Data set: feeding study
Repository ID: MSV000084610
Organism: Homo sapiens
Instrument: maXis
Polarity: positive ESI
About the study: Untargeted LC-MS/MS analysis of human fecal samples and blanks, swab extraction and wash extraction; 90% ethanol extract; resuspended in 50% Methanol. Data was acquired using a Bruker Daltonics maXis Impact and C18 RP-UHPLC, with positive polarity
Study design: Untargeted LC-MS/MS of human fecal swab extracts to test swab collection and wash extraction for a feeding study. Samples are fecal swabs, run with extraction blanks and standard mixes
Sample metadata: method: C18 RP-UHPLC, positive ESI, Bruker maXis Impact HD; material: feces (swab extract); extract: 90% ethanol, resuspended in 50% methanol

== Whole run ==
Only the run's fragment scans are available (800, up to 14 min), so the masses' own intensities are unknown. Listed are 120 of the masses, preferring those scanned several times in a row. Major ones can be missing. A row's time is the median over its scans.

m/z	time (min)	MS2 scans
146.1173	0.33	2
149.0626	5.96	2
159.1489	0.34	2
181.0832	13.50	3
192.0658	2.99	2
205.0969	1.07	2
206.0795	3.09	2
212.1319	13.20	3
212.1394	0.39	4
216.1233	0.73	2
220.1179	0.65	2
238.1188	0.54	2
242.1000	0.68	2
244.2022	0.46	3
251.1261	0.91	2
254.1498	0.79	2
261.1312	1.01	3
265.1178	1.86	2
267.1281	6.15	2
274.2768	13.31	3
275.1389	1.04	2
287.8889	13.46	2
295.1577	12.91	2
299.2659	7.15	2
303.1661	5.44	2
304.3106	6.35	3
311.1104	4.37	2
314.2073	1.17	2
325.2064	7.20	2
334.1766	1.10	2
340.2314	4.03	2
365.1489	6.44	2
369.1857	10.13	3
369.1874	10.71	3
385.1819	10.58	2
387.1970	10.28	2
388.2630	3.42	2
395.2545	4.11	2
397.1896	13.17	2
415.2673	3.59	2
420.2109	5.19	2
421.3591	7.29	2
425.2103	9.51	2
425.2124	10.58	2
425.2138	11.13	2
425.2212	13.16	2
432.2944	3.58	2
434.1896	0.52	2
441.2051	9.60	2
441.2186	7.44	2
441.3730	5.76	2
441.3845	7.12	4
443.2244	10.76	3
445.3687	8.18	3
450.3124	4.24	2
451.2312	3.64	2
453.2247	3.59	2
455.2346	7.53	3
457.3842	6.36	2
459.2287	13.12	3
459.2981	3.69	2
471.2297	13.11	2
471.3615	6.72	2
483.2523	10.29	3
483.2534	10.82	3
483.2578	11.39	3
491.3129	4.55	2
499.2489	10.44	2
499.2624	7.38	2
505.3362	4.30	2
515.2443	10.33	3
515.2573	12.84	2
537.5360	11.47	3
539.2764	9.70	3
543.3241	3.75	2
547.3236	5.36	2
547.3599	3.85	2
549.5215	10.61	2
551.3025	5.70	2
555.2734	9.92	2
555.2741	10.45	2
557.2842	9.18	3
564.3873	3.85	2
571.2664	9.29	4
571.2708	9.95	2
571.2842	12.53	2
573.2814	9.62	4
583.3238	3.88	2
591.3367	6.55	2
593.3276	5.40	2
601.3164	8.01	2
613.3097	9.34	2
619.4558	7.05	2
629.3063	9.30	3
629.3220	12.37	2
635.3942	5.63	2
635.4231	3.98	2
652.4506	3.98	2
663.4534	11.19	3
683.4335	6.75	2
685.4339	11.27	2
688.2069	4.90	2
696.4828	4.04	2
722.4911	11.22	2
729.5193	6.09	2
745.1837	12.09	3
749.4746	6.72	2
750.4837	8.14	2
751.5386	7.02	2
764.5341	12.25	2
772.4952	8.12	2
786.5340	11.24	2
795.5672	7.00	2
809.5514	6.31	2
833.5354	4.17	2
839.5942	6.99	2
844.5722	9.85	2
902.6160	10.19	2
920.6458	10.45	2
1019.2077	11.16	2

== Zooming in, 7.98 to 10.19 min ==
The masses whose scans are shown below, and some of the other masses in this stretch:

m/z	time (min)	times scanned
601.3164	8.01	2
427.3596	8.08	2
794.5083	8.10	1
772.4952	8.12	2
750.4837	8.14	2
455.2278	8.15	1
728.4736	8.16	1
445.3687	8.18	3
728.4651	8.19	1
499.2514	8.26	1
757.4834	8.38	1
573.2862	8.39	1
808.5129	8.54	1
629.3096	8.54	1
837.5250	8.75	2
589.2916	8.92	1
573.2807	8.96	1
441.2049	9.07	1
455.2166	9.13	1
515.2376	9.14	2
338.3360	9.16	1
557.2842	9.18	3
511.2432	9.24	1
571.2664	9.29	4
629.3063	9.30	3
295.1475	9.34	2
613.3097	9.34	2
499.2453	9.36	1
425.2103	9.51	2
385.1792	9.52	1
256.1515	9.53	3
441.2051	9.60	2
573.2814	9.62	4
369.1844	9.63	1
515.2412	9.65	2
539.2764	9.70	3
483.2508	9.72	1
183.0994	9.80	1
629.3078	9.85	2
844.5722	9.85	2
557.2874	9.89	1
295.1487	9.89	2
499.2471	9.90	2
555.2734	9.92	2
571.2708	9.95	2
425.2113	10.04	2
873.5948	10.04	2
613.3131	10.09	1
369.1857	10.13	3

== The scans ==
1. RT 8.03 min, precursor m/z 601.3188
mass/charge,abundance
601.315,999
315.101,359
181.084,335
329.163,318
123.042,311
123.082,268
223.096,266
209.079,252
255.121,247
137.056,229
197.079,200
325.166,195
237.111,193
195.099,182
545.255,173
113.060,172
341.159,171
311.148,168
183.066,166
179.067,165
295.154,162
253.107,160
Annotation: Losses from the precursor: C4H8 to 545.255. No formula scored well. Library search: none.

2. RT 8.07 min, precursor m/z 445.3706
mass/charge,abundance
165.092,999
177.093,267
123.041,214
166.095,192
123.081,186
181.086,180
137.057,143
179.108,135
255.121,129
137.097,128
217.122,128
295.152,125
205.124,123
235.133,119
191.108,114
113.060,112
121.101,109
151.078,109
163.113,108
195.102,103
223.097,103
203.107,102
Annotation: Tentative composition C29H49O3+. A better scan would help confirm this.

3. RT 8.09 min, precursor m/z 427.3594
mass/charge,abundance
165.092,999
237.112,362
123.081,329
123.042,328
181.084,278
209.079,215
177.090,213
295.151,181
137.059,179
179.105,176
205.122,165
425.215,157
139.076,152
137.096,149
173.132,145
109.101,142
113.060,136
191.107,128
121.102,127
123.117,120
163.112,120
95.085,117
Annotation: Fragment formulas: 179.105 C11H15O2+, 177.090 C11H13O2+, 165.092 C10H13O2+, 137.059 C8H9O2+. Tentative composition C29H47O2+.

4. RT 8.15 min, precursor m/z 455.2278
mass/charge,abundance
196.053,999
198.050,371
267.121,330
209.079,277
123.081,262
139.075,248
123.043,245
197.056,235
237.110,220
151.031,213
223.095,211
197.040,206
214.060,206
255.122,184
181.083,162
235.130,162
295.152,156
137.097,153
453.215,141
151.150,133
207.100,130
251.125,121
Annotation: C21H36NaO9+; most likely C21H36O9 as [M+Na]+. No structure assigned. A better scan would help confirm this.

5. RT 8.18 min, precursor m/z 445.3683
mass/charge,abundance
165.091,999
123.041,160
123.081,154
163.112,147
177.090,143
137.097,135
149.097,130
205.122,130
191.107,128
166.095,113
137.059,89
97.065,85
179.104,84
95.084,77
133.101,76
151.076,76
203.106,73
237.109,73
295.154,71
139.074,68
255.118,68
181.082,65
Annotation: Tentative composition C29H49O3+.

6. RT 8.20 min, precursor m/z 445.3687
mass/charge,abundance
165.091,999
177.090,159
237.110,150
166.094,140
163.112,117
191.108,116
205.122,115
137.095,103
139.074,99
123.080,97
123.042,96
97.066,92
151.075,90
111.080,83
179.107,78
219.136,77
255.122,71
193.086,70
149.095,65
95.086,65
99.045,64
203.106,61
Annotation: Tentative composition C29H49O3+.

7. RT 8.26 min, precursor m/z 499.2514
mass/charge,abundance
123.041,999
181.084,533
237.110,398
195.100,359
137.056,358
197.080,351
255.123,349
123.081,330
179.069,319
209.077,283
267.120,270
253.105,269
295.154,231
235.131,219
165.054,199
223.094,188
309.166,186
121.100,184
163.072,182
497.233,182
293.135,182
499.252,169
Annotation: Ranked ion formulas (unconfirmed): C23H40NaO10+ 0.13. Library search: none.

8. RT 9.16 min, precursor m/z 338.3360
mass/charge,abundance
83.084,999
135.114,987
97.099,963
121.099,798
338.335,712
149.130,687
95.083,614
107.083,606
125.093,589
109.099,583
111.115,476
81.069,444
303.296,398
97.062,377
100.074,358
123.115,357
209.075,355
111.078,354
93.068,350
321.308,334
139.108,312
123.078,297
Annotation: Losses from the precursor: NH3 to 321.308, H2O + NH3 to 303.296. Low-mass fragments fit 83.084 C6H11+. No formula scored well. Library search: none.

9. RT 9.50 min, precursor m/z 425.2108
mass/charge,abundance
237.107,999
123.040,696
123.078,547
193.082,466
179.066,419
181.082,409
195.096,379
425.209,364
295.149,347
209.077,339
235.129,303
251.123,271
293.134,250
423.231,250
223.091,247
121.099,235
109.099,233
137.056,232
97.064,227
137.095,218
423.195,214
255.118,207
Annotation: Fragment formulas: 295.149 C14H24NaO5+, 237.107 C11H18NaO4+, 193.082 C9H14NaO3+, 181.082 C8H14NaO3+, 179.066 C8H12NaO3+, 123.040 C5H8NaO2+. C20H34NaO8+; most likely C20H34O8 as [M+Na]+. No structure assigned.

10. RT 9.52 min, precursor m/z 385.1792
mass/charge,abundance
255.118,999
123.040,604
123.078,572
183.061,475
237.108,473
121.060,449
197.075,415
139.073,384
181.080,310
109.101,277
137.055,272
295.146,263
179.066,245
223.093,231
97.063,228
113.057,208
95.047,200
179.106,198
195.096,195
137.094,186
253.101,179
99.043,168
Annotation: Low-mass fragments fit 109.101 C8H13+. No formula scored well. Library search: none.

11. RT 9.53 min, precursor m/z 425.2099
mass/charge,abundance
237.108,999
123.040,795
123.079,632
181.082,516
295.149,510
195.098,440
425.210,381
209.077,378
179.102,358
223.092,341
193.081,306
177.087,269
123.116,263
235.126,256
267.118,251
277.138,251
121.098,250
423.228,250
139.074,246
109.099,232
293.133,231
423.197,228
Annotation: Fragments: 295.149 C14H24NaO5+, 237.108 C11H18NaO4+, 195.098 C9H16NaO3+, 181.082 C8H14NaO3+. C20H34NaO8+; most likely C20H34O8 as [M+Na]+. No structure assigned.

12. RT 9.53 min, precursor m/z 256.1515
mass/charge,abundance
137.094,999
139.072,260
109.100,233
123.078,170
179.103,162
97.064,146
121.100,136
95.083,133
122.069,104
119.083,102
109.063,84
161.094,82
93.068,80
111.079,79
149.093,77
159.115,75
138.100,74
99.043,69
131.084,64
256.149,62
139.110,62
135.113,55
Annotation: Ranked ion formulas (unconfirmed): C11H23NNaO4+ 0.18. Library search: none.

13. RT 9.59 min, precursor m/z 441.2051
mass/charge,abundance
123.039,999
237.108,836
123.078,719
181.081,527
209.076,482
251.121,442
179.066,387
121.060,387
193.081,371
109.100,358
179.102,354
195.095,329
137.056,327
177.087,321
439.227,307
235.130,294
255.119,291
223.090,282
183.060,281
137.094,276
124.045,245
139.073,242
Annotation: C20H34NaO9+; most likely C20H34O9 as [M+Na]+. No structure assigned. A better scan would help confirm this.

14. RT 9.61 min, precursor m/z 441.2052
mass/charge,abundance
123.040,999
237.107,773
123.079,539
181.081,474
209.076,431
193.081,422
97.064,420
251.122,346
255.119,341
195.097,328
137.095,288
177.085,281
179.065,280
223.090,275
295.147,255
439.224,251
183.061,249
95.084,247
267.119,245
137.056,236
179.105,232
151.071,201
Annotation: Losses from the precursor: C6H10O4 to 295.147. C20H34NaO9+; most likely C20H34O9 as [M+Na]+. No structure assigned. A better scan would help confirm this.

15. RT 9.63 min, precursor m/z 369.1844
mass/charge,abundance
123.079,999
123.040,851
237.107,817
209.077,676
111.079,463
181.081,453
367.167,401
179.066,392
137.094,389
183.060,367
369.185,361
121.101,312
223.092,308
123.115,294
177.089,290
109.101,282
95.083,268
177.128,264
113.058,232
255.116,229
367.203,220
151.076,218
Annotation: Tentative composition C17H30NaO7+. A better scan would help confirm this.

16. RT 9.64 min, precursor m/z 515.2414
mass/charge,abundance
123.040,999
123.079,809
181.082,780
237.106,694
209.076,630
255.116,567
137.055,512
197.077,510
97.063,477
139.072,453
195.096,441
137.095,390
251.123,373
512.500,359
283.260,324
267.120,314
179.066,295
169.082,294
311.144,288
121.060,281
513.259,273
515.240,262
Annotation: Tentative composition C21H35N6O9+. The call may need more than this one scan.

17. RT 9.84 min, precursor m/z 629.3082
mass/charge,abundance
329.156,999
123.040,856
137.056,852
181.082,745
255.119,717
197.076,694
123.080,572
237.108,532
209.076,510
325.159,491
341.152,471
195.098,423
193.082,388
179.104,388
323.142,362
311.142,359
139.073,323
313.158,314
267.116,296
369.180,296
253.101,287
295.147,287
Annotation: Ranked ion formulas (unconfirmed): C36H46NaO8+ 0.13. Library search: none.

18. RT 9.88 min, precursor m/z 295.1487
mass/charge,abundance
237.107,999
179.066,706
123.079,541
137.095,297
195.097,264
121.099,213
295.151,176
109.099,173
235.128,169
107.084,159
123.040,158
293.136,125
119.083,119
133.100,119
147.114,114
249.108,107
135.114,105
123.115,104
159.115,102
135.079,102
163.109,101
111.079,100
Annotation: Losses from the precursor: C2H6O to 249.108, C2H4O2 to 235.128. Tentative composition C14H24NaO5+. A better scan would help confirm this.

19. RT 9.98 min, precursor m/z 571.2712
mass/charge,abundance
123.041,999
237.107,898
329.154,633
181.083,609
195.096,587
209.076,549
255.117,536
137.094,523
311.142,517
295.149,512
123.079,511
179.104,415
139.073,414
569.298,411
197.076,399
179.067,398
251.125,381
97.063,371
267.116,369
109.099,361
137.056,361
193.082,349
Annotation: Ranked ion formulas (unconfirmed): C26H44NaO12+ 0.10. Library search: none.

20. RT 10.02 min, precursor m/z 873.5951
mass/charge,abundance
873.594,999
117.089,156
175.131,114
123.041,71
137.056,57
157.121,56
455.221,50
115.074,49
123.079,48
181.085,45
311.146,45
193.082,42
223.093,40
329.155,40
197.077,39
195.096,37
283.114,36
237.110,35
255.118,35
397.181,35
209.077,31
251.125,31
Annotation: No formula scored well. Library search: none.

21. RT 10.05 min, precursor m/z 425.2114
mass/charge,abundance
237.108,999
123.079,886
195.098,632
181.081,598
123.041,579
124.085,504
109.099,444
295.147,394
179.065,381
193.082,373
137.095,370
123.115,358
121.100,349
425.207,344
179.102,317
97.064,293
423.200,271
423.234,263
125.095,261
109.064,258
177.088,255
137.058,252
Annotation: C20H34NaO8+; most likely C20H34O8 as [M+Na]+. No structure assigned. A better scan would help confirm this.

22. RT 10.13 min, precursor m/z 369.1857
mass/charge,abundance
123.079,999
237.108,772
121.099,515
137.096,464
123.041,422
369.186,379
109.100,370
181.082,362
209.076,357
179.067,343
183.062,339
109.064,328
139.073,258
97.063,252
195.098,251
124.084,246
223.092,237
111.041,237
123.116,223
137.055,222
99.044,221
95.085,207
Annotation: Ranked ion formulas (unconfirmed): C17H30NaO7+ 0.08. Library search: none.

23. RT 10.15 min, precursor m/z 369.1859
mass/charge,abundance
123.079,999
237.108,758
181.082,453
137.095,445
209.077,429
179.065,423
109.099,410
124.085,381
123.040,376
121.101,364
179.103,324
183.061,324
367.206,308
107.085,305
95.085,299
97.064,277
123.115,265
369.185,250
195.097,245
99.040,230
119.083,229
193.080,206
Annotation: Tentative composition C17H30NaO7+. The call may need more than this one scan.

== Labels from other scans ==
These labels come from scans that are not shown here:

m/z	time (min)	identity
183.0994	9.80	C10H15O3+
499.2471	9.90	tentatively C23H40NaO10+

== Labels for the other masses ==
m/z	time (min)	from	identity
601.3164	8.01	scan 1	unassigned
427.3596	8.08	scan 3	tentatively C29H47O2+
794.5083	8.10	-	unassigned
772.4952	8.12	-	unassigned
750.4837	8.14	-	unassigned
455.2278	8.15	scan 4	probably C21H36O9 [M+Na]+
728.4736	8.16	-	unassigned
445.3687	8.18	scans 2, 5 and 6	tentatively C29H49O3+
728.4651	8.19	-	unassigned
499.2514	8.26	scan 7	unassigned
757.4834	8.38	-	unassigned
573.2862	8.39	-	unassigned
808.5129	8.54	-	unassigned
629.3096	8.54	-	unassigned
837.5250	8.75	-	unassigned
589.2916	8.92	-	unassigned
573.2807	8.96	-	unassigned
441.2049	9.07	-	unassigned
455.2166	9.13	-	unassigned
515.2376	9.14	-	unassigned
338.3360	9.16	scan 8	unassigned
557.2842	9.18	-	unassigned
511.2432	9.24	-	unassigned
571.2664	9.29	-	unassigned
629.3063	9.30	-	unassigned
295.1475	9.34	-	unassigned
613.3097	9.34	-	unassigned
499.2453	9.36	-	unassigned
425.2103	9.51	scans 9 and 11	probably C20H34O8 [M+Na]+
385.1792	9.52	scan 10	unassigned
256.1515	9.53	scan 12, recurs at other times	unassigned (perhaps background, or a peak's tail)
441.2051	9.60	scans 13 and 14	probably C20H34O9 [M+Na]+
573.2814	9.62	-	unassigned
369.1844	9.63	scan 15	tentatively C17H30NaO7+
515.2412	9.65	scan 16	tentatively C21H35N6O9+
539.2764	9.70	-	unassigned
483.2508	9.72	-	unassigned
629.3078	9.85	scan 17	unassigned
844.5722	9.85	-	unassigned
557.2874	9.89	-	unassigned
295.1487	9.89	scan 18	tentatively C14H24NaO5+
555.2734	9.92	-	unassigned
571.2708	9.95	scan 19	unassigned
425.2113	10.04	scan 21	probably C20H34O8 [M+Na]+
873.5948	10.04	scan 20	unassigned
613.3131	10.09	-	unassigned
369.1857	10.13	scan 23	tentatively C17H30NaO7+